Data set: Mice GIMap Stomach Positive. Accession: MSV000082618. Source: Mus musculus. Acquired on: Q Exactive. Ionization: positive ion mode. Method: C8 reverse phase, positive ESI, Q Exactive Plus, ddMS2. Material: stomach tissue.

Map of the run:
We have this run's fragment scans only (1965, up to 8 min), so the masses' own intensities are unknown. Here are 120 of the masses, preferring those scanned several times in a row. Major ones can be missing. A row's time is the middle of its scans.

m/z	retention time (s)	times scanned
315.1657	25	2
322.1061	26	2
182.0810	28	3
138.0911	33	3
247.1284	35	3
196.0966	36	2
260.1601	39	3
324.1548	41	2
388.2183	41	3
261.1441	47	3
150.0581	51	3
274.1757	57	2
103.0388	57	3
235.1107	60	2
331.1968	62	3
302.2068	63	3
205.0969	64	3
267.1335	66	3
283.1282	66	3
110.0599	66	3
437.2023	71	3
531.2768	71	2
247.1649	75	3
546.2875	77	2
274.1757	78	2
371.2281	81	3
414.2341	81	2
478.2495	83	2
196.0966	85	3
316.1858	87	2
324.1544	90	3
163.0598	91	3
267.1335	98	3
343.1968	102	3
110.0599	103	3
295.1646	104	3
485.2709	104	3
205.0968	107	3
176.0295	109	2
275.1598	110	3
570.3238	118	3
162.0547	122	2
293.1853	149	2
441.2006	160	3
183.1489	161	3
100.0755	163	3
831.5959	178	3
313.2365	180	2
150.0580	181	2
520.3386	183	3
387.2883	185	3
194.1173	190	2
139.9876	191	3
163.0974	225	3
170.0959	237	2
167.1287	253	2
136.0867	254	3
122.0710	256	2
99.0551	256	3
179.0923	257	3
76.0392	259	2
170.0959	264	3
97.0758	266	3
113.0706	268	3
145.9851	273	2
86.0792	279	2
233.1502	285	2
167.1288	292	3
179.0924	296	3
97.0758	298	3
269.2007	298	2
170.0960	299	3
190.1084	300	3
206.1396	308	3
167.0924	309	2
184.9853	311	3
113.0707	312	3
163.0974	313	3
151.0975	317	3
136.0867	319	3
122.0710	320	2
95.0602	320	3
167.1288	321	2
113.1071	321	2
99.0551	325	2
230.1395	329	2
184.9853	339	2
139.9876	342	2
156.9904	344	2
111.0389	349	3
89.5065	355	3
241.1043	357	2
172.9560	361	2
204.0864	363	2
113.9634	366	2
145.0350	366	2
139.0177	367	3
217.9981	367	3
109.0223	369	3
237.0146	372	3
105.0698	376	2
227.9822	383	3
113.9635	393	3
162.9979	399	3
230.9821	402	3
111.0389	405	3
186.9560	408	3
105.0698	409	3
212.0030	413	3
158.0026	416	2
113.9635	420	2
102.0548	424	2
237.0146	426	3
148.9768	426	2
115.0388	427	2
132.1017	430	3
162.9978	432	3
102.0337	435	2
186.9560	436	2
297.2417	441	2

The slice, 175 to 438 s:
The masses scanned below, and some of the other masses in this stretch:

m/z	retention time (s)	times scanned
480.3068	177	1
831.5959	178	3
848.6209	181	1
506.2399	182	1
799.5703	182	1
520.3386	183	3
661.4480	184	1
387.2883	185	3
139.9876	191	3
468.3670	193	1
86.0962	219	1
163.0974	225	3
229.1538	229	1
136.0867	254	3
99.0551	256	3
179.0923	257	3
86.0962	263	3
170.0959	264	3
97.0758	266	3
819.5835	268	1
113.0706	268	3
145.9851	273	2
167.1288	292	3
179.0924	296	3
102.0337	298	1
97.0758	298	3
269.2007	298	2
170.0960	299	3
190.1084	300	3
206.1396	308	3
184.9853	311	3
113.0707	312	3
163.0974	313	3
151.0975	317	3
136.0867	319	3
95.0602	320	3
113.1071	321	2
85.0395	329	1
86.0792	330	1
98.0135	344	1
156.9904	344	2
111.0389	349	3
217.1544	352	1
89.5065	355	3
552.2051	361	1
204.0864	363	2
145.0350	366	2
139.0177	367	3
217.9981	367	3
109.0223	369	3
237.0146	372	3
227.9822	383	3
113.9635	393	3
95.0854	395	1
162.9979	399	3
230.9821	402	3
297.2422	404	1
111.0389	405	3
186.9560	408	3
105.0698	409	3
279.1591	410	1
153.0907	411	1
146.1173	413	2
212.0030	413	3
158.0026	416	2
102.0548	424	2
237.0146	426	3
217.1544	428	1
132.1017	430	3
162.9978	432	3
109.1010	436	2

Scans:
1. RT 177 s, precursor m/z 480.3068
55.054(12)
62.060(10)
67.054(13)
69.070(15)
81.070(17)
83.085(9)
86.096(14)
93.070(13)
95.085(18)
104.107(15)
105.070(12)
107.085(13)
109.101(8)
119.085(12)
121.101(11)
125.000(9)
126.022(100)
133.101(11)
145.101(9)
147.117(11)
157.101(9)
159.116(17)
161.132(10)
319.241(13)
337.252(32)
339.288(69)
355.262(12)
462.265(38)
Composition C23H47NO7P+; not identified further. Confidence 0.98. Likely class: Glycerophospholipids.
Annotated peaks:
  339.288 = C21H39O3+ (C2H8NO4P lost)
  161.132 = C12H17+
  159.116 = C12H15+
  157.101 = C12H13+
  147.117 = C11H15+
  145.101 = C11H13+
  133.101 = C10H13+
  125.000 = C2H6O4P+
  121.101 = C9H13+
  119.085 = C9H11+
  109.101 = C8H13+
  107.085 = C8H11+
  105.070 = C8H9+
  104.107 = C5H14NO+
  95.085 = C7H11+
  93.070 = C7H9+
  86.096 = C5H12N+
  83.085 = C6H11+
  81.070 = C6H9+
  69.070 = C5H9+
  67.054 = C5H7+
  62.060 = C2H8NO+
  55.054 = C4H7+

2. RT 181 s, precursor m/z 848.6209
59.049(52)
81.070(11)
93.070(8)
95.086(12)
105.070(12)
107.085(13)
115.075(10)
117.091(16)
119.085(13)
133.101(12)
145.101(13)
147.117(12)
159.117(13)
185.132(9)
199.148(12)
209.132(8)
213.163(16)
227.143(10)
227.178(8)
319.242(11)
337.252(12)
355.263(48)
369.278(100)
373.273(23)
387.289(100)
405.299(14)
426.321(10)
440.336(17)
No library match. Formula: undetermined. Fragments with one fitting formula: 159.117 C12H15+, 147.117 C11H15+, 145.101 C11H13+, 133.101 C10H13+, 119.085 C9H11+, 117.091 C6H13O2+, 115.075 C6H11O2+, 107.085 C8H11+, 105.070 C8H9+, 95.086 C7H11+, 93.070 C7H9+, 81.070 C6H9+, 59.049 C3H7O+.

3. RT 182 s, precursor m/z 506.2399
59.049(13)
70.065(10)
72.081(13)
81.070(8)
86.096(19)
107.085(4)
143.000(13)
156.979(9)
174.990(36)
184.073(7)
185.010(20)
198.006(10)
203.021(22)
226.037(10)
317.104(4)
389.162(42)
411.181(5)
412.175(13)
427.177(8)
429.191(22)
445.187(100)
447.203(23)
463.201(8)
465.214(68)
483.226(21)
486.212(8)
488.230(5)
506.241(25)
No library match. Formula: undetermined. Fragments with one fitting formula: 86.096 C5H12N+, 81.070 C6H9+, 72.081 C4H10N+, 70.065 C4H8N+, 59.049 C3H7O+.

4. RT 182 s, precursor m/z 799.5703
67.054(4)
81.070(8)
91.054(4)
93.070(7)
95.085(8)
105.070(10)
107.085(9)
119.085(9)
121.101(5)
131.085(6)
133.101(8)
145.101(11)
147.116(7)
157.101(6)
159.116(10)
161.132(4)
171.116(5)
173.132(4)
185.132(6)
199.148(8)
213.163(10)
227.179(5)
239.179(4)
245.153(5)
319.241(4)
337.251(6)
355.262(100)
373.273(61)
Best ion formula, uncertain: C48H79O9+. This ion alone may not settle the call. Confidence 0.77.
Annotated peaks:
  373.273 = C24H37O3+
  355.262 = C24H35O2+
  337.251 = C24H33O+
  245.153 = C16H21O2+
  227.179 = C17H23+
  213.163 = C16H21+
  199.148 = C15H19+
  185.132 = C14H17+
  173.132 = C13H17+
  171.116 = C13H15+
  161.132 = C12H17+
  159.116 = C12H15+
  157.101 = C12H13+
  147.116 = C11H15+
  145.101 = C11H13+
  133.101 = C10H13+
  131.085 = C10H11+
  121.101 = C9H13+
  119.085 = C9H11+
  107.085 = C8H11+
  105.070 = C8H9+
  95.085 = C7H11+
  93.070 = C7H9+
  81.070 = C6H9+

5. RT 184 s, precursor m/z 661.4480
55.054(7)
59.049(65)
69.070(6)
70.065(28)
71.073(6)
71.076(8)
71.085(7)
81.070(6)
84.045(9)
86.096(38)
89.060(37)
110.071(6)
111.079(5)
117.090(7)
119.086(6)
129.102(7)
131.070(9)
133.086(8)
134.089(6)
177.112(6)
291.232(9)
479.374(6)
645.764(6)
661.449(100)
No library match. Tentative formulas, best first: C31H61N6O9+, score 0.51. If right, neutral C31H60N6O9, [M+H]+. If C31H61N6O9+: fragments: 291.232 C19H31O2+, 131.070 C6H11O3+, 129.102 C6H13N2O+, 119.086 C9H11+, 117.090 C6H13O2+, 110.071 C5H8N3+, 86.096 C5H12N+, 84.045 C4H6NO+, 81.070 C6H9+, 71.085 C5H11+, 70.065 C4H8N+, 69.070 C5H9+, 59.049 C3H7O+, 55.054 C4H7+.

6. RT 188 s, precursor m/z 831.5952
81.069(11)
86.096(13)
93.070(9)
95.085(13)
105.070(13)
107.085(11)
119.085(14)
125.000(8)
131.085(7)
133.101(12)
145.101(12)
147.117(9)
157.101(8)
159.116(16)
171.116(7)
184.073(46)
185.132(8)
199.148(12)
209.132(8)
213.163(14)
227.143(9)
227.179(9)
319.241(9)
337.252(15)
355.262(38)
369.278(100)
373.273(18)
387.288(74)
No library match. Formula: undetermined. Fragments with one fitting formula: 171.116 C13H15+, 159.116 C12H15+, 157.101 C12H13+, 147.117 C11H15+, 145.101 C11H13+, 133.101 C10H13+, 131.085 C10H11+, 119.085 C9H11+, 107.085 C8H11+, 105.070 C8H9+, 95.085 C7H11+, 93.070 C7H9+, 86.096 C5H12N+.

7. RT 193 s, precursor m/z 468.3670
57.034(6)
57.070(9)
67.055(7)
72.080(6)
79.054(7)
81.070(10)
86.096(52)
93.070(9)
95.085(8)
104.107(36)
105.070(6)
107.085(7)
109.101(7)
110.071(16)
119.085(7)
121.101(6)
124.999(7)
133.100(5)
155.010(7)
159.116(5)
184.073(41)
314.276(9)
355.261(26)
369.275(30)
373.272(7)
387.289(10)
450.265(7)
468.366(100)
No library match. Formula: undetermined. Fragments with one fitting formula: 159.116 C12H15+, 133.100 C10H13+, 121.101 C9H13+, 119.085 C9H11+, 110.071 C5H8N3+, 109.101 C8H13+, 107.085 C8H11+, 105.070 C8H9+, 104.107 C5H14NO+, 95.085 C7H11+, 93.070 C7H9+, 86.096 C5H12N+, 81.070 C6H9+, 79.054 C6H7+, 72.080 C4H10N+, 67.055 C5H7+, 57.070 C4H9+, 57.034 C3H5O+. Commonly read as 110.071 (histidine immonium), 104.107 (choline), though other structures fit.

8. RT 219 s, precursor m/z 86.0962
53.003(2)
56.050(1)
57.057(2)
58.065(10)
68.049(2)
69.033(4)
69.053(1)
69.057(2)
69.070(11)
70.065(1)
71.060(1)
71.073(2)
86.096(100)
Ion C5H12N+, likely [M+H]+ of C5H11N; structure open. Confidence 0.79. Likely class: Organonitrogen compounds.
Possible structures for C5H11N [M+H]+ (probability):
  pentan-3-imine, CCC(=N)CC, p=0.06
  pentan-2-imine, CCCC(C)=N, p=0.04
  other, p=0.90
Annotated peaks:
  86.096 = C5H12N+ precursor
  70.065 = C4H8N+ (CH4 lost)
  69.070 = C5H9+ (NH3 lost)
  58.065 = C3H8N+ (C2H4 lost)
  56.050 = C3H6N+ (C2H6 lost)

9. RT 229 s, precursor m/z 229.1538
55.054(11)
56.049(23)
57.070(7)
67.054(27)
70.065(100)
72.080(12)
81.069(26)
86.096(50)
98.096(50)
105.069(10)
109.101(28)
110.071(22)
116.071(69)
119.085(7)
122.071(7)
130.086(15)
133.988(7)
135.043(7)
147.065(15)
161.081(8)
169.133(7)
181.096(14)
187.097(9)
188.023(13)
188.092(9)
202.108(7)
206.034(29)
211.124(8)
Ion C11H21N2O3+, likely [M+H]+ of C11H20N2O3; structure open. Confidence 0.77.
Possible structures for C11H20N2O3 [M+H]+ (probability):
  Leucylproline, CC(C)CC(N)C(=O)N1CCCC1C(=O)O, p=0.21
  other, p=0.79
Annotated peaks:
  181.096 = C9H13N2O2+
  169.133 = C9H17N2O+ (C2H4O2 lost)
  130.086 = C6H12NO2+ (C5H9NO lost)
  119.085 = C9H11+
  116.071 = C5H10NO2+ (C6H11NO lost)
  109.101 = C8H13+ (C3H8N2O3 lost)
  105.069 = C8H9+
  98.096 = C6H12N+ (C5H9NO3 lost)
  86.096 = C5H12N+ (C6H9NO3 lost)
  81.069 = C6H9+ (C5H12N2O3 lost)
  72.080 = C4H10N+ (C7H11NO3 lost)
  70.065 = C4H8N+ (C7H13NO3 lost)
  67.054 = C5H7+ (C6H14N2O3 lost)
  57.070 = C4H9+ (C7H12N2O3 lost)
  56.049 = C3H6N+ (C8H15NO3 lost)
  55.054 = C4H7+ (C7H14N2O3 lost)

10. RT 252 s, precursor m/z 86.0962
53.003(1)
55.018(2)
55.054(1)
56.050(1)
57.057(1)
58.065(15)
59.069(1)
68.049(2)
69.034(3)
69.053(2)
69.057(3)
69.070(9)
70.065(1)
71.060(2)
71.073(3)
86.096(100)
Ion C5H12N+, likely [M+H]+ of C5H11N; structure open. Confidence 0.79. Likely class: Organonitrogen compounds.
Annotated peaks:
  86.096 = C5H12N+ precursor
  70.065 = C4H8N+ (CH4 lost)
  69.070 = C5H9+ (NH3 lost)
  58.065 = C3H8N+ (C2H4 lost)
  56.050 = C3H6N+ (C2H6 lost)
  55.054 = C4H7+ (CH5N lost)

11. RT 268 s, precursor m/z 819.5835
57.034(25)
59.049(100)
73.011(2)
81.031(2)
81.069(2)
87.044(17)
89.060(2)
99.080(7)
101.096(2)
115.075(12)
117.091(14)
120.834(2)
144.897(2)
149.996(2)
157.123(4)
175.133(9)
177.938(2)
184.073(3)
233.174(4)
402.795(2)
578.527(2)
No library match. Formula: undetermined. Fragments with one fitting formula: 117.091 C6H13O2+, 115.075 C6H11O2+, 99.080 C6H11O+, 87.044 C4H7O2+, 59.049 C3H7O+, 57.034 C3H5O+.

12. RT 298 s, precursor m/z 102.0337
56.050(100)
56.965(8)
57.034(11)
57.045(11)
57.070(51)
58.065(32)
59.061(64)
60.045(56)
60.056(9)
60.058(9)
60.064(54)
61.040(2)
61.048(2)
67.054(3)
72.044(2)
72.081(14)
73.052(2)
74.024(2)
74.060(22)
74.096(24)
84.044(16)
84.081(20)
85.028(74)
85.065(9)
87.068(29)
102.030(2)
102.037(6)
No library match. Formula: undetermined.

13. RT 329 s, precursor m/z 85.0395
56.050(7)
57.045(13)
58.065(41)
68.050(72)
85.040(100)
Ion C3H5N2O+, likely [M+H]+ of C3H4N2O; structure open.

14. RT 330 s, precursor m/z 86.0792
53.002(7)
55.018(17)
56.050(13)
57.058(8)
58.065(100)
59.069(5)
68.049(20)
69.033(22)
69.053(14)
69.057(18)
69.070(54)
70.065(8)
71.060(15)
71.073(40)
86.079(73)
Ion C4H9N2+, likely [M+H]+ of C4H8N2; structure open. What was isolated is the M+1 isotope of that ion. Confidence 0.80.

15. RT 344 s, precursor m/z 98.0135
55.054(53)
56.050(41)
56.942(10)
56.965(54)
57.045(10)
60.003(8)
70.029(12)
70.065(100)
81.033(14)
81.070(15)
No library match. Formula: undetermined.

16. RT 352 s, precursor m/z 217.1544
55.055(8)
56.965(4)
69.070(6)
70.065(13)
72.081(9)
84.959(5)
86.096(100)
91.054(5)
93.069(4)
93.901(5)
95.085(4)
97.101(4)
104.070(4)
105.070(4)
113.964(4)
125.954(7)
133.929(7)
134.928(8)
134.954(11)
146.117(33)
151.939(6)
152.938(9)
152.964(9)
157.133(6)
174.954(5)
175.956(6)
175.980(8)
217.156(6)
Ion C10H21N2O3+, likely [M+H]+ of C10H20N2O3; structure open. Confidence 0.89. Likely class: Carboxylic acids and derivatives. This scan alone may not settle the call.
Annotated peaks:
  217.156 = C10H21N2O3+ precursor
  157.133 = C8H17N2O+ (C2H4O2 lost)
  146.117 = C7H16NO2+ (C3H5NO lost)
  105.070 = C8H9+
  97.101 = C7H13+ (C3H8N2O3 lost)
  95.085 = C7H11+ (C3H10N2O3 lost)
  93.069 = C7H9+
  91.054 = C7H7+
  86.096 = C5H12N+ (C5H9NO3 lost)
  72.081 = C4H10N+ (C6H11NO3 lost)
  70.065 = C4H8N+ (C6H13NO3 lost)
  69.070 = C5H9+ (C5H12N2O3 lost)
  55.055 = C4H7+ (C6H14N2O3 lost)

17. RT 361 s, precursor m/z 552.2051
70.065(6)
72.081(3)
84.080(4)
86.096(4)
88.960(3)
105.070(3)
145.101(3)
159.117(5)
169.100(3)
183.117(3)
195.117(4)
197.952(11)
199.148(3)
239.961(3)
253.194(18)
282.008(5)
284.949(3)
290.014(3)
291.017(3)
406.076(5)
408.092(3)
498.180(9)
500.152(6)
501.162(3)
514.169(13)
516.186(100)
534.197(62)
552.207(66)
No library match. Tentative formulas, best first: C26H34NO12+, score 0.78. If C26H34NO12+: assigned product ions: 534.197 C26H32NO11+, 516.186 C26H30NO10+, 406.076 C18H16NO10+, 282.008 C7H8NO11+, 253.194 C19H25+, 195.117 C15H15+, 159.117 C12H15+, 84.080 C5H10N+, 70.065 C4H8N+. Neutral losses: 2 H2O to 516.186.

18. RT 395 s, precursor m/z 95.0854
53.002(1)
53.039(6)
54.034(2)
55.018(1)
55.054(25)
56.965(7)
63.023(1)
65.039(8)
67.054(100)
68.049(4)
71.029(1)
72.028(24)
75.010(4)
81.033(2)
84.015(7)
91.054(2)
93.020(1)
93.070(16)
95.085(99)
Best ion formula, uncertain: C7H11+. Confidence 0.90.
Annotated peaks:
  95.085 = C7H11+ precursor
  67.054 = C5H7+ (C2H4 lost)
  65.039 = C5H5+ (C2H6 lost)
  55.054 = C4H7+ (C3H4 lost)
  53.039 = C4H5+ (C3H6 lost)

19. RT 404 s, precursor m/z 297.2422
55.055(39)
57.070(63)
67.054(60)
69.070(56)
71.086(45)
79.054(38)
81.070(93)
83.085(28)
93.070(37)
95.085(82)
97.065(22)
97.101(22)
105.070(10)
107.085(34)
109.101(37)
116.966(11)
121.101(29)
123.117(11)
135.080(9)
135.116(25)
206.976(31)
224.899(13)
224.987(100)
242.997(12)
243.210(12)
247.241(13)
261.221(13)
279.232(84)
Composition C18H33O3+; not identified further. Confidence 1.00.
Annotated peaks:
  279.232 = C18H31O2+ (H2O lost)
  261.221 = C18H29O+ (2 H2O lost)
  243.210 = C18H27+ (3 H2O lost)
  135.116 = C10H15+ (C8H18O3 lost)
  135.080 = C9H11O+
  123.117 = C9H15+ (C9H18O3 lost)
  121.101 = C9H13+ (C9H20O3 lost)
  109.101 = C8H13+ (C10H20O3 lost)
  107.085 = C8H11+ (C10H22O3 lost)
  105.070 = C8H9+
  97.101 = C7H13+
  97.065 = C6H9O+
  95.085 = C7H11+
  93.070 = C7H9+
  83.085 = C6H11+
  81.070 = C6H9+
  79.054 = C6H7+
  71.086 = C5H11+
  69.070 = C5H9+
  67.054 = C5H7+
  57.070 = C4H9+
  55.055 = C4H7+

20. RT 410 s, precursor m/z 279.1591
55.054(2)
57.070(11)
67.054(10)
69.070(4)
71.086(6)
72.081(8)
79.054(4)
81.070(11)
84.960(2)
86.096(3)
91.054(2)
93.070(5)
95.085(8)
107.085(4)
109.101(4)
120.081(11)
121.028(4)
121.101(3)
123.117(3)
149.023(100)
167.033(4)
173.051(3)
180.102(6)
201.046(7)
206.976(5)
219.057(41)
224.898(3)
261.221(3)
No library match. Formula: undetermined. Fragments with one fitting formula: 120.081 C8H10N+, 95.085 C7H11+, 81.070 C6H9+, 72.081 C4H10N+, 71.086 C5H11+, 67.054 C5H7+, 57.070 C4H9+.

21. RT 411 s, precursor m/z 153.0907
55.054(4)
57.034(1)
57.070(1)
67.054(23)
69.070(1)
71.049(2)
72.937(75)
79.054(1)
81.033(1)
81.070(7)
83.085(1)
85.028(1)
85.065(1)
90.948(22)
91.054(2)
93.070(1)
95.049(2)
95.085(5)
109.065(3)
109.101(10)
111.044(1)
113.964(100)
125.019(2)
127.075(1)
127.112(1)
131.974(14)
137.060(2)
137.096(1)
Best ion formula, uncertain: C9H13O2+. Some main peaks are unassigned, so the spectrum may be mixed.

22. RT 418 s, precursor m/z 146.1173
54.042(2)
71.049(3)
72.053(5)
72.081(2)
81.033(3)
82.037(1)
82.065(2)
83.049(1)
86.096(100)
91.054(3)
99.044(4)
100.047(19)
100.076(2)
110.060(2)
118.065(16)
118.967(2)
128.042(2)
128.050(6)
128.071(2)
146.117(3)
Composition C7H16NO2+; not identified further. This scan alone may not settle the call. Confidence 0.98.
Annotated peaks:
  146.117 = C7H16NO2+ precursor
  86.096 = C5H12N+ (C2H4O2 lost)

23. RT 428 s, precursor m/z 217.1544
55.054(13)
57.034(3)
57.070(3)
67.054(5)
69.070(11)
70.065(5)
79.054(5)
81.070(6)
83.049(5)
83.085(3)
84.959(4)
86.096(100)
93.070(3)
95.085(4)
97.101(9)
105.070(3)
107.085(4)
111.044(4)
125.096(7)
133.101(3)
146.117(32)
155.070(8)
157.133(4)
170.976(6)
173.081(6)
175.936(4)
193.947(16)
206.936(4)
Best ion formula, uncertain: C10H21N2O3+. Confidence 0.77.
Annotated peaks:
  157.133 = C8H17N2O+ (C2H4O2 lost)
  146.117 = C7H16NO2+ (C3H5NO lost)
  125.096 = C8H13O+ (C2H8N2O2 lost)
  111.044 = C6H7O2+
  97.101 = C7H13+ (C3H8N2O3 lost)
  86.096 = C5H12N+ (C5H9NO3 lost)
  83.049 = C5H7O+ (C5H14N2O2 lost)
  81.070 = C6H9+ (C4H12N2O3 lost)
  79.054 = C6H7+
  70.065 = C4H8N+ (C6H13NO3 lost)
  69.070 = C5H9+ (C5H12N2O3 lost)
  67.054 = C5H7+ (C5H14N2O3 lost)
  55.054 = C4H7+ (C6H14N2O3 lost)

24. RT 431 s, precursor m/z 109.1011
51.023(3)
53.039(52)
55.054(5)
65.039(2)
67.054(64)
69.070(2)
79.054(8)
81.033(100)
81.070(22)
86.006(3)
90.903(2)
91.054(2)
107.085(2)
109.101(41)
Composition C8H13+; not identified further. Confidence 1.00.
Annotated peaks:
  109.101 = C8H13+ precursor
  81.070 = C6H9+ (C2H4 lost)
  79.054 = C6H7+ (C2H6 lost)
  67.054 = C5H7+ (C3H6 lost)
  55.054 = C4H7+ (C4H6 lost)
  53.039 = C4H5+ (C4H8 lost)

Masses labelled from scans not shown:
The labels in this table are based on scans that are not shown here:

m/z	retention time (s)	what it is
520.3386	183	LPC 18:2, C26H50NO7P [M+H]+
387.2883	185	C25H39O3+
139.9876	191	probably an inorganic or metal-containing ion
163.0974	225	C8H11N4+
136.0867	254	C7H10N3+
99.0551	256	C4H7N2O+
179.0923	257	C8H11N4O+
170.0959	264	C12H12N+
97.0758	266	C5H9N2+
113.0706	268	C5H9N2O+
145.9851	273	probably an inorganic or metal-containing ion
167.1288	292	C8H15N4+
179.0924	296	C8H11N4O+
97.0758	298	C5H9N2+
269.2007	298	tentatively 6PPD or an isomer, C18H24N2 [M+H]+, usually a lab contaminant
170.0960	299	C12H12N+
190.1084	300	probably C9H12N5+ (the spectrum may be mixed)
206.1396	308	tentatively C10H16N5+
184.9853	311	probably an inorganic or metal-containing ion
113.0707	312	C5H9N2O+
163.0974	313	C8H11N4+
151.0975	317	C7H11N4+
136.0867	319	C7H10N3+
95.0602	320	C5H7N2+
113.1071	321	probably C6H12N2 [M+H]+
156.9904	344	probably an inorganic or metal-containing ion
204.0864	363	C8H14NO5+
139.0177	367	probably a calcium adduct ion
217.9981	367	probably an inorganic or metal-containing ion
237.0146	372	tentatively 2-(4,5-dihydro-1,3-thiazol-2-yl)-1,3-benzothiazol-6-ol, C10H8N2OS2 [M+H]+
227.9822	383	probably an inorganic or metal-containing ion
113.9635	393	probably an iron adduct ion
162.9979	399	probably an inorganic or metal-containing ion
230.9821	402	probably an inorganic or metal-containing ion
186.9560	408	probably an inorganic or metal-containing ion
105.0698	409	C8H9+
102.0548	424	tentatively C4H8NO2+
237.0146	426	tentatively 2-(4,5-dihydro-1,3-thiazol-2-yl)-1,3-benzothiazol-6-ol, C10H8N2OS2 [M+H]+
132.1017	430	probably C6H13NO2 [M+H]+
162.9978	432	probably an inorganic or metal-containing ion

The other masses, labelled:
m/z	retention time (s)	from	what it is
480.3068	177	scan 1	C23H47NO7P+
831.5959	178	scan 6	unlabelled
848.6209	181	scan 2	unlabelled
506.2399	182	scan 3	unlabelled
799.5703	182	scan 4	tentatively C48H79O9+
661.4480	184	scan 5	unlabelled
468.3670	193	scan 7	unlabelled
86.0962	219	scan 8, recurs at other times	probably C5H11N [M+H]+ (perhaps background, or a peak's tail)
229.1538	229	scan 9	probably C11H20N2O3 [M+H]+
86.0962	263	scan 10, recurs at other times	probably C5H11N [M+H]+ (perhaps background, or a peak's tail)
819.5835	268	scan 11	unlabelled
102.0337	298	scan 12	unlabelled
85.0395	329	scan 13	probably C3H4N2O [M+H]+
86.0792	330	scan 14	perhaps an isotope peak of C4H9N2+
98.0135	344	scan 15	unlabelled
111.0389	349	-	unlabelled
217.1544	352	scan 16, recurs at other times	probably C10H20N2O3 [M+H]+ (perhaps background, or a peak's tail)
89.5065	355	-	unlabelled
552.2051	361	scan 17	unlabelled
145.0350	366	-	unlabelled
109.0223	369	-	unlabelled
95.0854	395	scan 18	tentatively C7H11+
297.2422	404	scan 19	C18H33O3+
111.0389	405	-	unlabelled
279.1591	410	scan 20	unlabelled
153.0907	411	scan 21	tentatively C9H13O2+ (the spectrum may be mixed)
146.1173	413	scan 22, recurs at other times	probably C7H16NO2+ (perhaps background, or a peak's tail)
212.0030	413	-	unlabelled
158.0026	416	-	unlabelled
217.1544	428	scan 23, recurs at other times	tentatively C10H21N2O3+ (perhaps background, or a peak's tail)
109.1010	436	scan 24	C8H13+